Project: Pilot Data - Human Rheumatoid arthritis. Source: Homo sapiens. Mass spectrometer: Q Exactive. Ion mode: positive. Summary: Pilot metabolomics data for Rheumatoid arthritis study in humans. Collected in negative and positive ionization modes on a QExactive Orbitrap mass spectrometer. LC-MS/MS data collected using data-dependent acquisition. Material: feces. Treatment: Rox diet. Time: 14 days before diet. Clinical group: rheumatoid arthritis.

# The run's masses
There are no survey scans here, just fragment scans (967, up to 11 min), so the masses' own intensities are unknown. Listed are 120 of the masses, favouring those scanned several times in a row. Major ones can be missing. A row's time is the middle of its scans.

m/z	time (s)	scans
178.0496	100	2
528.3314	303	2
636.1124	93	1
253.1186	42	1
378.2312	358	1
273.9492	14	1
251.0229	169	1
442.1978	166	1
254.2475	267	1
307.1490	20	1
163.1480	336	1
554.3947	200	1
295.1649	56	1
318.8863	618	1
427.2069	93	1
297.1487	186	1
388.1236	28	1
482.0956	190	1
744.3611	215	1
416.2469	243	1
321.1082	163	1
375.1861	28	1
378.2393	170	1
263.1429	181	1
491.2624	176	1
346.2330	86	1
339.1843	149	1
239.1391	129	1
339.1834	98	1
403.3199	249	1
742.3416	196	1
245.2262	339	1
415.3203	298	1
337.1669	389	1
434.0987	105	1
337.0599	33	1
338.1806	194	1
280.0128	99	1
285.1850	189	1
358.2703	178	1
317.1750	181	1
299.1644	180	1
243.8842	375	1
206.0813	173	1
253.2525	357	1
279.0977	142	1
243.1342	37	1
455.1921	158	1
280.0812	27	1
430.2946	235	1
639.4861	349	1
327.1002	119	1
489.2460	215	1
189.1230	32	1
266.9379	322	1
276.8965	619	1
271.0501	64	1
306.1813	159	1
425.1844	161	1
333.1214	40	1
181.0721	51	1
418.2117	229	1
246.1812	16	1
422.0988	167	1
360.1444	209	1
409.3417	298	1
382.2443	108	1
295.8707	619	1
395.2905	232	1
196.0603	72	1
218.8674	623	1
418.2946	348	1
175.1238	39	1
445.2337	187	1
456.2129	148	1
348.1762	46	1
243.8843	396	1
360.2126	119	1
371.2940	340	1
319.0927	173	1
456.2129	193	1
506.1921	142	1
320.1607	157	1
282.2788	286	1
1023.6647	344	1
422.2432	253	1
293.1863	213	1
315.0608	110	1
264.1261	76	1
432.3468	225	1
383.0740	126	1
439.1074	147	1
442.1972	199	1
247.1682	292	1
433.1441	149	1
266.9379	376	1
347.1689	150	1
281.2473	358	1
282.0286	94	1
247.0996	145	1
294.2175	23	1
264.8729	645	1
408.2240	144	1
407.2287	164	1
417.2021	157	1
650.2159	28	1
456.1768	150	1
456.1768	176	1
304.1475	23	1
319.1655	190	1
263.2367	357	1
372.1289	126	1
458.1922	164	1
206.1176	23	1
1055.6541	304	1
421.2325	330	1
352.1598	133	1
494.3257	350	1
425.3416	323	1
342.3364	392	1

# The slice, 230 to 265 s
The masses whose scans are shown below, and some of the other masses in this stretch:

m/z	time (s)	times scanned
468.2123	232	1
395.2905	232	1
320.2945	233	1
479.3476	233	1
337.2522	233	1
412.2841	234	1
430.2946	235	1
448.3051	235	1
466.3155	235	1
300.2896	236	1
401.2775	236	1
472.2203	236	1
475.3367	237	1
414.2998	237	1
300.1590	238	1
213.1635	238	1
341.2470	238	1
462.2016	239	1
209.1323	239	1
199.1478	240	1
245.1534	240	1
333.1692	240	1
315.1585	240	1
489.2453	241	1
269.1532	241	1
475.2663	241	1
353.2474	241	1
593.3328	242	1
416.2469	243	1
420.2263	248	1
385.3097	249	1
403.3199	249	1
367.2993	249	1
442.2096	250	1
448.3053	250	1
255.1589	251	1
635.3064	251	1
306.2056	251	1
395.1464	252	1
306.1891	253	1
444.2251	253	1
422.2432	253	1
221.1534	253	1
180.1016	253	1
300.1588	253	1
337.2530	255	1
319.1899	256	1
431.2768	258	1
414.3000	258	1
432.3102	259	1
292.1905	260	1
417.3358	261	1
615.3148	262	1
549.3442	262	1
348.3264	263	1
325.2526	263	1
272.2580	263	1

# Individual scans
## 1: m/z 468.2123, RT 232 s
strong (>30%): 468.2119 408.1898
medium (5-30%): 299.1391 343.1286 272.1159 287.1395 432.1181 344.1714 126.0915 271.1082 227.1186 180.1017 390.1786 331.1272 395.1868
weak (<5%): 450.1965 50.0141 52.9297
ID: Likely formula C25H29N3O6 ([M+H]+, ion C25H30N3O6+).
Candidates for C25H29N3O6 [M+H]+, with the chance of each: CCC1=C(C)C(=Cc2[nH]c(C=C3NC(=O)C(C)=C3CCC(=O)O)c(CCC(=O)O)c2C)NC1=O (in silico) 0.10; CCC1=C(C)C(=O)NC1=Cc1[nH]c(C=C2NC(=O)C(C)=C2CCC(=O)O)c(CCC(=O)O)c1C (in silico) 0.03; something else 0.87
Peak formulas, by exact mass: 126.0915 C7H12NO+; 180.1017 C10H14NO2+; 227.1186 C14H15N2O+; 271.1082 C15H15N2O3+; 272.1159 C15H16N2O3+•; 287.1395 C16H19N2O3+; 299.1391 C17H19N2O3+; 343.1286 C18H19N2O5+; 390.1786 C20H26N2O6+•; 395.1868 C24H27O5+; 468.2119 C25H30N3O6+ precursor

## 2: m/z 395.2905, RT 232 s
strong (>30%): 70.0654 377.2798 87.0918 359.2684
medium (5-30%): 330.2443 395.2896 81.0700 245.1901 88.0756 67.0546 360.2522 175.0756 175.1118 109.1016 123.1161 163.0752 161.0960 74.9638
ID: Likely formula C22H38N2O4 ([M+H]+, ion C22H39N2O4+).
Peak formulas, by exact mass: 67.0546 C5H7+; 70.0654 C4H8N+; 81.0700 C6H9+; 87.0918 C4H11N2+; 88.0756 C4H10NO+; 109.1016 C8H13+; 123.1161 C9H15+; 161.0960 C11H13O+; 163.0752 C10H11O2+; 175.0756 C11H11O2+; 175.1118 C12H15O+; 245.1901 C17H25O+; 359.2684 C22H35N2O2+; 360.2522 C22H34NO3+; 377.2798 C22H37N2O3+; 395.2896 C22H39N2O4+ precursor

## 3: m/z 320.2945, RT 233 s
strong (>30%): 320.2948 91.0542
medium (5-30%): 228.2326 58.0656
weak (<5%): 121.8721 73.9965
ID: Likely formula C21H38NO ([M]+, ion C21H38NO+). Likely class: Benzene and substituted derivatives.
Candidates for C21H38NO [M]+, with the chance of each: benzyl-(12-hydroxydodecyl)-dimethylazanium, C[N+](C)(CCCCCCCCCCCCO)Cc1ccccc1 0.48; benzyl-(2-hydroxydodecyl)-dimethylazanium, CCCCCCCCCCC(O)C[N+](C)(C)Cc1ccccc1 0.12; benzyl-(11-hydroxydodecyl)-dimethylazanium, CC(O)CCCCCCCCCC[N+](C)(C)Cc1ccccc1 0.10; something else 0.30
Peak formulas, by exact mass: 58.0656 C3H8N+; 91.0542 C7H7+; 228.2326 C14H30NO+; 320.2948 C21H38NO+ precursor

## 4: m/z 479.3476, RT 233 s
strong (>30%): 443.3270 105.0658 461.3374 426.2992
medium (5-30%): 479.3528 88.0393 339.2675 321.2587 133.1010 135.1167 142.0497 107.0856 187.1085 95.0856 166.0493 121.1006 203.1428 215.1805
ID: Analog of Asn-UDCA (CC(CCC(=O)NC(CC(N)=O)C(=O)O)C1CCC2C3C(O)CC4CC(O)CCC4(C)C3CCC12C); mass difference -27.9949, -CO. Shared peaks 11, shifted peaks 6. Ion C27H47N2O5+, neutral C27H46N2O5. The formula is firmer than the structure.
Peak formulas, by exact mass: 88.0393 C3H6NO2+; 95.0856 C7H11+; 105.0658 C3H9N2O2+; 107.0856 C8H11+; 121.1006 C9H13+; 133.1010 C10H13+; 135.1167 C10H15+; 187.1085 C8H15N2O3+; 321.2587 C24H33+; 339.2675 C24H35O+; 426.2992 C27H40NO3+; 443.3270 C27H43N2O3+; 461.3374 C27H45N2O4+; 479.3528 C27H47N2O5+ precursor

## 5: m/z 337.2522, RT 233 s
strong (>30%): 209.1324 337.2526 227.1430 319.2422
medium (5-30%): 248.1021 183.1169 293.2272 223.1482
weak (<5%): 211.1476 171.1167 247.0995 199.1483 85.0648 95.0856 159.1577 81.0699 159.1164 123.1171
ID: Best ion formula, uncertain: C24H33O+. May be an in-source fragment.
Peak formulas, by exact mass: 171.1167 C13H15+; 183.1169 C14H15+; 209.1324 C16H17+; 211.1476 C16H19+; 223.1482 C17H19+; 227.1430 C16H19O+; 293.2272 C22H29+; 319.2422 C24H31+; 337.2526 C24H33O+ precursor

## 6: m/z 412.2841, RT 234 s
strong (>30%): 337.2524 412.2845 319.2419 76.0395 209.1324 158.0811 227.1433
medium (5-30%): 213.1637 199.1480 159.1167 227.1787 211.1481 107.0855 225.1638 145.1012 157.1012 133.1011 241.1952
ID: Ion formula C26H38NO3+; adduct and structure open. Likely class: Steroids and steroid derivatives. May be an in-source fragment.
Peak formulas, by exact mass: 76.0395 C2H6NO2+; 107.0855 C8H11+; 133.1011 C10H13+; 145.1012 C11H13+; 157.1012 C12H13+; 158.0811 C7H12NO3+; 159.1167 C12H15+; 199.1480 C15H19+; 209.1324 C16H17+; 211.1481 C16H19+; 213.1637 C16H21+; 225.1638 C17H21+; 227.1433 C16H19O+; 227.1787 C17H23+; 241.1952 C18H25+; 319.2419 C24H31+; 337.2524 C24H33O+; 412.2845 C26H38NO3+ precursor

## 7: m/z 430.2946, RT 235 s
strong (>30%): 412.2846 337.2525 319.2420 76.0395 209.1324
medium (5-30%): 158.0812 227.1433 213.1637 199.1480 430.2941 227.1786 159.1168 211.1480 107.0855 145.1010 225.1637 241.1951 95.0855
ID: Neutral formula C26H43NO6 ([M+H-2H2O]+); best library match glycocholic acid, SMILES CC(CCC(O)=NCC(=O)O)C1CCC2C3C(O)CC4CC(O)CCC4(C)C3CC(O)C12C. A positional isomer or stereoisomer could give the same spectrum.
Peak formulas, by exact mass: 76.0395 C2H6NO2+; 95.0855 C7H11+; 107.0855 C8H11+; 145.1010 C11H13+; 158.0812 C7H12NO3+; 159.1168 C12H15+; 199.1480 C15H19+; 209.1324 C16H17+; 211.1480 C16H19+; 213.1637 C16H21+; 225.1637 C17H21+; 227.1433 C16H19O+; 227.1786 C17H23+; 241.1951 C18H25+; 319.2420 C24H31+; 337.2525 C24H33O+; 412.2846 C26H38NO3+; 430.2941 C26H40NO4+ precursor

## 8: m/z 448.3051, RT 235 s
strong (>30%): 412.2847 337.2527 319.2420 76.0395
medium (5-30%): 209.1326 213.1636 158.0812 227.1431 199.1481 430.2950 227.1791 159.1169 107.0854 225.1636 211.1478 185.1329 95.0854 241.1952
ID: Appears at about the same time as scan 7, and together they fit one molecule, C26H43NO6, as [M+H-2H2O]+ there and [M+H-H2O]+ here. C26H43NO6, seen as [M+H-H2O]+. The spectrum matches glycocholic acid, OC(CCC(C)C1CCC2C3C(O)CC4CC(O)CCC4(C)C3CC(O)C12C)=NCC(=O)O (MSI level 2). A positional isomer or stereoisomer could give the same spectrum.
Peak formulas, by exact mass: 76.0395 C2H6NO2+; 95.0854 C7H11+; 107.0854 C8H11+; 158.0812 C7H12NO3+; 159.1169 C12H15+; 185.1329 C14H17+; 199.1481 C15H19+; 209.1326 C16H17+; 211.1478 C16H19+; 213.1636 C16H21+; 225.1636 C17H21+; 227.1431 C16H19O+; 227.1791 C17H23+; 241.1952 C18H25+; 319.2420 C24H31+; 337.2527 C24H33O+; 412.2847 C26H38NO3+; 430.2950 C26H40NO4+

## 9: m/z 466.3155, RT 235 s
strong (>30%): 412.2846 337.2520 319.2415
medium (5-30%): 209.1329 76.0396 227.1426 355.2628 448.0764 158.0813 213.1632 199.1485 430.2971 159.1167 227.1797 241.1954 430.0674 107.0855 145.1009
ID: Comes out with scan 7, and together they fit one molecule, C26H43NO6, as [M+H-2H2O]+ there and [M+H]+ here. [M+H]+ of glycocholic acid (C26H43NO6); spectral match. CC(CCC(O)=NCC(=O)O)C1CCC2C3C(O)CC4CC(O)CCC4(C)C3CC(O)C12C.
Peak formulas, by exact mass: 76.0396 C2H6NO2+; 107.0855 C8H11+; 145.1009 C11H13+; 158.0813 C7H12NO3+; 159.1167 C12H15+; 199.1485 C15H19+; 209.1329 C16H17+; 213.1632 C16H21+; 227.1426 C16H19O+; 227.1797 C17H23+; 241.1954 C18H25+; 319.2415 C24H31+; 337.2520 C24H33O+; 355.2628 C24H35O2+; 412.2846 C26H38NO3+; 430.2971 C26H40NO4+

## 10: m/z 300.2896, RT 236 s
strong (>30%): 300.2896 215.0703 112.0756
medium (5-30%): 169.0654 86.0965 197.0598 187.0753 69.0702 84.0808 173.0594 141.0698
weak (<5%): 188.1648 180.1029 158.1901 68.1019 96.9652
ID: Fragments with one fitting formula: 158.1901 C10H24N+, 86.0965 C5H12N+, 84.0808 C5H10N+, 69.0702 C5H9+. Commonly read as 86.0965 (leucine or isoleucine immonium), 84.0808 (lysine or pipecolate immonium), though other structures fit.

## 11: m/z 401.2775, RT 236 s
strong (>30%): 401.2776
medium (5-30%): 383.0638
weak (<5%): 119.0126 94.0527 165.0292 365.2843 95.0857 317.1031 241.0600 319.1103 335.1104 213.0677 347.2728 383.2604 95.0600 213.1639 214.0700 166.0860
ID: Ion formula C22H38N2NaO3+; adduct and structure open. This ion alone may not settle the call.

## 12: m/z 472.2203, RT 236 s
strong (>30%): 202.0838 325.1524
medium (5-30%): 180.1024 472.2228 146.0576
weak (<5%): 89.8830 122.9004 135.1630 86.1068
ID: Tentative formulas, best first: C26H31N3NaO4+ 0.17.

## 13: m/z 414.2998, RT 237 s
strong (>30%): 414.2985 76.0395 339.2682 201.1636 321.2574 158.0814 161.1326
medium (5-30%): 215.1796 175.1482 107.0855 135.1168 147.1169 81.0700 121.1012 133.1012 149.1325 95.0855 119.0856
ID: C26H43NO5, seen as [M+H-2H2O]+. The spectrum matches Glycoursodeoxycholic acid, CC(CCC(=O)NCC(=O)O)C1CCC2C3C(O)CC4CC(O)CCC4(C)C3CCC12C (MSI level 2).
Peak formulas, by exact mass: 76.0395 C2H6NO2+; 81.0700 C6H9+; 95.0855 C7H11+; 107.0855 C8H11+; 119.0856 C9H11+; 121.1012 C9H13+; 133.1012 C10H13+; 135.1168 C10H15+; 147.1169 C11H15+; 149.1325 C11H17+; 158.0814 C7H12NO3+; 161.1326 C12H17+; 175.1482 C13H19+; 201.1636 C15H21+; 215.1796 C16H23+; 321.2574 C24H33+; 339.2682 C24H35O+; 414.2985 C26H40NO3+ precursor

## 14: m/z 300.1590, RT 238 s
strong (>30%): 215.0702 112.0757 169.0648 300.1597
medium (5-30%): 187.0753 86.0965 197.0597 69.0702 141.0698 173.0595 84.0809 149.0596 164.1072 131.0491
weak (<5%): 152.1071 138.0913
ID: [M+H]+ of C18H21NO3; best candidate, uncertain: O=C(C=CC=CC=Cc1ccc(O)c(O)c1)N1CCCCC1.
Candidates for C18H21NO3 [M+H]+, with the chance of each: O=C(C=CC=CC=Cc1ccc(O)c(O)c1)N1CCCCC1 0.56; something else 0.44
Peak formulas, by exact mass: 69.0702 C5H9+; 84.0809 C5H10N+; 86.0965 C5H12N+; 112.0757 C6H10NO+; 131.0491 C9H7O+; 141.0698 C11H9+; 149.0596 C9H9O2+; 152.1071 C9H14NO+; 164.1072 C10H14NO+; 169.0648 C12H9O+; 173.0595 C11H9O2+; 187.0753 C12H11O2+; 197.0597 C13H9O2+; 215.0702 C13H11O3+; 300.1597 C18H22NO3+ precursor

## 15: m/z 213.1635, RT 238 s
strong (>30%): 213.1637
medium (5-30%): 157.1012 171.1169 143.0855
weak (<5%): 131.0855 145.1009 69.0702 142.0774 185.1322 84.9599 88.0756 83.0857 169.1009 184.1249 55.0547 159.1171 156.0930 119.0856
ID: Ion formula C16H21+; adduct and structure open.
Peak formulas, by exact mass: 69.0702 C5H9+; 83.0857 C6H11+; 131.0855 C10H11+; 143.0855 C11H11+; 145.1009 C11H13+; 157.1012 C12H13+; 169.1009 C13H13+; 171.1169 C13H15+; 185.1322 C14H17+; 213.1637 C16H21+ precursor

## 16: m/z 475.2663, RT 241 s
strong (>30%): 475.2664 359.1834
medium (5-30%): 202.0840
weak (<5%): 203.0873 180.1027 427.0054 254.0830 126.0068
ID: Likely formula C25H40O7 ([M+Na]+, ion C25H40NaO7+).
Candidates for C25H40O7 [M+Na]+, with the chance of each: CCC(C)(C)C(=O)OC1CC(CO)C=C2C=CC(C)C(CCC(O)CC(O)CC(=O)O)C21 0.19; CCC(C)(C)C(=O)OC1CC(C)C(O)C2=CC(O)C(C)C(CCC3CC(O)CC(=O)O3)C21 0.14; CCC(C)(C)C(=O)OC1CC(C(=O)O)CC2CCC(C)C(CCC3CC(O)CC(=O)O3)C21 0.06; CCC(C)(C)C(=O)OC1CC(C)CC2=CC(=O)C(C)C(CCC(O)CC(O)CC(=O)O)C21 0.05; something else 0.56
Peak formulas, by exact mass: 359.1834 C19H28NaO5+; 475.2664 C25H40NaO7+ precursor

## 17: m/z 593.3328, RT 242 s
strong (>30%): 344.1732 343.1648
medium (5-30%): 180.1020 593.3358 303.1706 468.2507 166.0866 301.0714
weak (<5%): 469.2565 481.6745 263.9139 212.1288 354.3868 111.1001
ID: [M+H]+ of C33H44N4O6; best candidate, uncertain: Urobilinogen, CCC1=C(C)C(Cc2[nH]c(Cc3[nH]c(CC4NC(=O)C(C)=C4CC)c(C)c3CCC(=O)O)c(CCC(=O)O)c2C)NC1=O.
Candidates for C33H44N4O6 [M+H]+, with the chance of each: Urobilinogen, CCC1=C(C)C(Cc2[nH]c(Cc3[nH]c(CC4NC(=O)C(C)=C4CC)c(C)c3CCC(=O)O)c(CCC(=O)O)c2C)NC1=O 0.58; CCC=C(C)C(Cc1[nH]c(C=C2N=C(CC3NC(=O)C(C)=C3CC)C(C)=C2CCC(=O)O)c(CCC(=O)O)c1C)NC=O 0.05; something else 0.37
Peak formulas, by exact mass: 166.0866 C9H12NO2+; 180.1020 C10H14NO2+; 303.1706 C17H23N2O3+; 343.1648 C19H23N2O4+; 344.1732 C19H24N2O4+•; 593.3358 C33H45N4O6+ precursor

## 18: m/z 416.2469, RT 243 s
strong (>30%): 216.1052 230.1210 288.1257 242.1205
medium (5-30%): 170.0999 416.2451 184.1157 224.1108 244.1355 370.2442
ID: Tentative formulas, best first: C21H38NO5S+ 0.55. Top candidate: [M+H]+ of C21H37NO5S. Assuming C21H38NO5S+: fragments: 288.1257 C13H22NO4S+, 242.1205 C12H20NO2S+, 230.1210 C11H20NO2S+, 224.1108 C12H18NOS+, 216.1052 C10H18NO2S+, 184.1157 C10H18NS+, 170.0999 C9H16NS+.

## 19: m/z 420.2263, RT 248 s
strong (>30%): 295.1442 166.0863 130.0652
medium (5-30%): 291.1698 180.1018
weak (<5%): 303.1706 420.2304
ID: Best ion formula, uncertain: C25H30N3O3+.
Peak formulas, by exact mass: 130.0652 C9H8N+; 166.0863 C9H12NO2+; 180.1018 C10H14NO2+; 291.1698 C16H23N2O3+; 295.1442 C18H19N2O2+; 420.2304 C25H30N3O3+ precursor

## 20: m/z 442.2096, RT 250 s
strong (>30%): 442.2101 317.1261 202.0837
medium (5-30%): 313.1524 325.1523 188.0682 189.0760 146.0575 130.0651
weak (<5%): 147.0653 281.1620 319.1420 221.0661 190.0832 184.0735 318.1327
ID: Likely formula C25H29N3O3 ([M+Na]+, ion C25H29N3NaO3+).
Peak formulas, by exact mass: 130.0651 C9H8N+; 146.0575 C7H9NNaO+; 188.0682 C9H11NNaO2+; 189.0760 C9H12NNaO2+•; 202.0837 C10H13NNaO2+; 281.1620 C16H22N2NaO+; 313.1524 C16H22N2NaO3+; 317.1261 C18H18N2NaO2+; 319.1420 C18H20N2NaO2+; 325.1523 C17H22N2NaO3+; 442.2101 C25H29N3NaO3+ precursor

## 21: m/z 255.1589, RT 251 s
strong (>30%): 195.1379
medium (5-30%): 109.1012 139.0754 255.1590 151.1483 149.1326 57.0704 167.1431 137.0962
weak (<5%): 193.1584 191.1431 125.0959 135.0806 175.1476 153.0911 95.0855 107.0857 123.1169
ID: Ion formula C14H23O4+; adduct and structure open.
Peak formulas, by exact mass: 57.0704 C4H9+; 109.1012 C8H13+; 137.0962 C9H13O+; 139.0754 C8H11O2+; 149.1326 C11H17+; 151.1483 C11H19+; 167.1431 C11H19O+; 193.1584 C13H21O+; 195.1379 C12H19O2+; 255.1590 C14H23O4+ precursor

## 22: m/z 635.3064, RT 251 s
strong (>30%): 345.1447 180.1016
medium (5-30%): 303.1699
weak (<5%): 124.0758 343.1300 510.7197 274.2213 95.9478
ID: Likely formula C34H42N4O8 ([M+H]+, ion C34H43N4O8+). Likely class: Tetrapyrroles and derivatives.
Peak formulas, by exact mass: 124.0758 C7H10NO+; 180.1016 C10H14NO2+; 303.1699 C17H23N2O3+; 345.1447 C18H21N2O5+

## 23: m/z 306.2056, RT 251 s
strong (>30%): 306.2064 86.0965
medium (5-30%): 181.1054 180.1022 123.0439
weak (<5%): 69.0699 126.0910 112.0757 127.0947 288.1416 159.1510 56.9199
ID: Likely formula C18H27NO3 ([M+H]+, ion C18H28NO3+). This scan alone may not settle the call.
Candidates for C18H27NO3 [M+H]+, with the chance of each: O=C(CCCCCCc1ccc(O)c(O)c1)N1CCCCC1 (in silico) 0.20; something else 0.80
Peak formulas, by exact mass: 69.0699 C5H9+; 86.0965 C5H12N+; 112.0757 C6H10NO+; 123.0439 C7H7O2+; 126.0910 C7H12NO+; 180.1022 C10H14NO2+; 306.2064 C18H28NO3+ precursor

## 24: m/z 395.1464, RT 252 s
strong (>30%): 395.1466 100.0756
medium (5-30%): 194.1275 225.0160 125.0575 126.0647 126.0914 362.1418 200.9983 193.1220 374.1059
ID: Fragments with one fitting formula: 126.0914 C7H12NO+, 100.0756 C5H10NO+.

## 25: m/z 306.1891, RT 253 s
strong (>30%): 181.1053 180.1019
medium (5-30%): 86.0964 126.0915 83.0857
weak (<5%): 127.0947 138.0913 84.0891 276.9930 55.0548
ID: Fragments with one fitting formula: 126.0915 C7H12NO+, 86.0964 C5H12N+, 83.0857 C6H11+.

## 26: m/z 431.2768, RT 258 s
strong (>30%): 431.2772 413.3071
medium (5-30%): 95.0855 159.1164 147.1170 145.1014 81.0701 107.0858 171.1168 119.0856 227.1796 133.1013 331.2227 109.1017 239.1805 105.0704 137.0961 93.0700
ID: Likely formula C24H40O5 ([M+Na]+, ion C24H40NaO5+).
Candidates for C24H40O5 [M+Na]+, with the chance of each: cholic acid, CC(CCC(=O)O)C1CCC2C3C(O)CC4CC(O)CCC4(C)C3CC(O)C12C 0.21; CC(C(=O)OCCO)C1CCC2C3C(O)CC4CC(O)CCC4(C)C3CCC12C 0.05; 3alpha,11beta,12beta-Trihydroxy-5beta-cholan-24-oic Acid, CC(CCC(=O)O)C1CCC2C3CCC4CC(O)CCC4(C)C3C(O)C(O)C12C 0.04; 6a,12a-Dihydroxylithocholic acid, CC(CCC(=O)O)C1CCC2C3CC(O)C4CC(O)CCC4(C)C3CC(O)C12C 0.04; 1,3,12-Trihydroxycholan-24-oic acid, CC(CCC(=O)O)C1CCC2C3CCC4CC(O)CC(O)C4(C)C3CC(O)C12C 0.03; something else 0.63
Peak formulas, by exact mass: 81.0701 C6H9+; 93.0700 C7H9+; 95.0855 C7H11+; 105.0704 C8H9+; 107.0858 C8H11+; 109.1017 C8H13+; 119.0856 C9H11+; 133.1013 C10H13+; 137.0961 C9H13O+; 145.1014 C11H13+; 147.1170 C11H15+; 159.1164 C12H15+; 171.1168 C13H15+; 227.1796 C17H23+; 431.2772 C24H40NaO5+ precursor

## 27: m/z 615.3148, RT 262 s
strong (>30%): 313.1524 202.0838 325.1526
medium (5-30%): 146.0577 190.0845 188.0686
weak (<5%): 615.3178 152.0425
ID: Likely Urobilinogen, CCC1=C(C)C(Cc2[nH]c(Cc3[nH]c(CC4NC(=O)C(C)=C4CC)c(C)c3CCC(=O)O)c(CCC(=O)O)c2C)NC1=O (C33H44N4O6, [M+Na]+). Likely class: Tetrapyrroles and derivatives.
Candidates for C33H44N4O6 [M+Na]+, with the chance of each: Urobilinogen, CCC1=C(C)C(Cc2[nH]c(Cc3[nH]c(CC4NC(=O)C(C)=C4CC)c(C)c3CCC(=O)O)c(CCC(=O)O)c2C)NC1=O 0.74; CCC1=C(C)C(Cc2[nH]c(Cc3[nH]c(CC4NC(=O)C(CC)=C4C)c(C)c3CCC(=O)O)c(CCC(=O)O)c2C)NC1=O 0.08; something else 0.18
Peak formulas, by exact mass: 146.0577 C7H9NNaO+; 188.0686 C9H11NNaO2+; 190.0845 C9H13NNaO2+; 202.0838 C10H13NNaO2+; 313.1524 C16H22N2NaO3+; 325.1526 C17H22N2NaO3+; 615.3178 C33H44N4NaO6+ precursor

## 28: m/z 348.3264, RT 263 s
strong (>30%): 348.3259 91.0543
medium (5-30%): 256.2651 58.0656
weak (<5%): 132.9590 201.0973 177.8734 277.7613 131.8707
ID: Likely formula C23H42NO ([M]+, ion C23H42NO+). This scan alone may not settle the call.
Candidates for C23H42NO [M]+, with the chance of each: C[N+](C)(CCCCCCCCCCCCCCO)Cc1ccccc1 (in silico) 0.11; CCCCCCCCCCCCC(O)C[N+](C)(C)Cc1ccccc1 (in silico) 0.04; something else 0.85
Peak formulas, by exact mass: 58.0656 C3H8N+; 91.0543 C7H7+; 348.3259 C23H42NO+ precursor

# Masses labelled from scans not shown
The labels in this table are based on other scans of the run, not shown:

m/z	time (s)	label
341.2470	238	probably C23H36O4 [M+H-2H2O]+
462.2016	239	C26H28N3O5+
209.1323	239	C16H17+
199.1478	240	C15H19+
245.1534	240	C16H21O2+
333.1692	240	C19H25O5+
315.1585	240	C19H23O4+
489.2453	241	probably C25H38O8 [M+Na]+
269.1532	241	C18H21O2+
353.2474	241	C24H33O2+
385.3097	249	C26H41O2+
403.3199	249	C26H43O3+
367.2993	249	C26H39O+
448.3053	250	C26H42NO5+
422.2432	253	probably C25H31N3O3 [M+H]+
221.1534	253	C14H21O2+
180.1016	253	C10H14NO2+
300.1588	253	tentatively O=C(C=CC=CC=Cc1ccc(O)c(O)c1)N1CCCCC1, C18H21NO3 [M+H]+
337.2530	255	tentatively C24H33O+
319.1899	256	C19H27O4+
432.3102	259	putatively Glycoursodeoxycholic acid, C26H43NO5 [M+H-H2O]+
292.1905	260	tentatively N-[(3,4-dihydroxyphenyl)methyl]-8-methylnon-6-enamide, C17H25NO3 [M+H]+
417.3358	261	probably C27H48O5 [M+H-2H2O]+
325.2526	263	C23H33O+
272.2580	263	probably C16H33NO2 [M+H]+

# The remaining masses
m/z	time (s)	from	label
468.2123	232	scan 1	probably C25H29N3O6 [M+H]+
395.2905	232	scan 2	probably C22H38N2O4 [M+H]+
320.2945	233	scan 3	probably C21H38NO [M]+
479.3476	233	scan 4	C27H47N2O5+
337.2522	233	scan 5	tentatively C24H33O+
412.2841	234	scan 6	C26H38NO3+
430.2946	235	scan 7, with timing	probably [M+H-2H2O]+ of the molecule that gives 466.3155 (putatively glycocholic acid)
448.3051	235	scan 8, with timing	probably [M+H-H2O]+ of the molecule that gives 466.3155 (putatively glycocholic acid)
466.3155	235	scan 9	putatively glycocholic acid, C26H43NO6 [M+H]+
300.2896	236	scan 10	unassigned
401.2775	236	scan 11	probably C22H38N2NaO3+
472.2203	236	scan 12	unassigned
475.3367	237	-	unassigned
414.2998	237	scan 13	putatively Glycoursodeoxycholic acid, C26H43NO5 [M+H-2H2O]+
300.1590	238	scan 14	tentatively O=C(C=CC=CC=Cc1ccc(O)c(O)c1)N1CCCCC1, C18H21NO3 [M+H]+
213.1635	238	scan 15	C16H21+
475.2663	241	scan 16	probably C25H40O7 [M+Na]+
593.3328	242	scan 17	tentatively Urobilinogen, C33H44N4O6 [M+H]+
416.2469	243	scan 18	unassigned
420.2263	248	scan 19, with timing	probably [M+H]+ of the molecule that gives 442.2096 (C25H29N3O3)
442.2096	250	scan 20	probably C25H29N3O3 [M+Na]+
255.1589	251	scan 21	C14H23O4+
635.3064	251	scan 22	probably C34H42N4O8 [M+H]+
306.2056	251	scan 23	probably C18H27NO3 [M+H]+
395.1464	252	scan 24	unassigned
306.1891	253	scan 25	unassigned
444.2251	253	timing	probably [M+Na]+ of the molecule that gives 422.2432 (C25H31N3O3)
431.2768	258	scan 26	probably C24H40O5 [M+Na]+
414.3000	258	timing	probably [M+H-2H2O]+ of the molecule that gives 432.3102 (putatively Glycoursodeoxycholic acid)
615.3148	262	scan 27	likely Urobilinogen, C33H44N4O6 [M+Na]+
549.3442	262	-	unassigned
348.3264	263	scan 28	probably C23H42NO [M]+

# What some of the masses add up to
- At 235 s, 3 masses probably come from one molecule, putatively glycocholic acid (C26H43NO6): 466.3155 [M+H]+, 448.3051 [M+H-H2O]+ and 430.2946 [M+H-2H2O]+.
- At 250 s, 2 masses probably come from one molecule, C25H29N3O3: 442.2096 [M+Na]+ and 420.2263 [M+H]+.
- At 253 s, 2 masses probably come from one molecule, C25H31N3O3: 422.2432 [M+H]+ and 444.2251 [M+Na]+.
- At 259 s, 2 masses probably come from one molecule, putatively Glycoursodeoxycholic acid (C26H43NO5): 432.3102 [M+H-H2O]+ and 414.3000 [M+H-2H2O]+.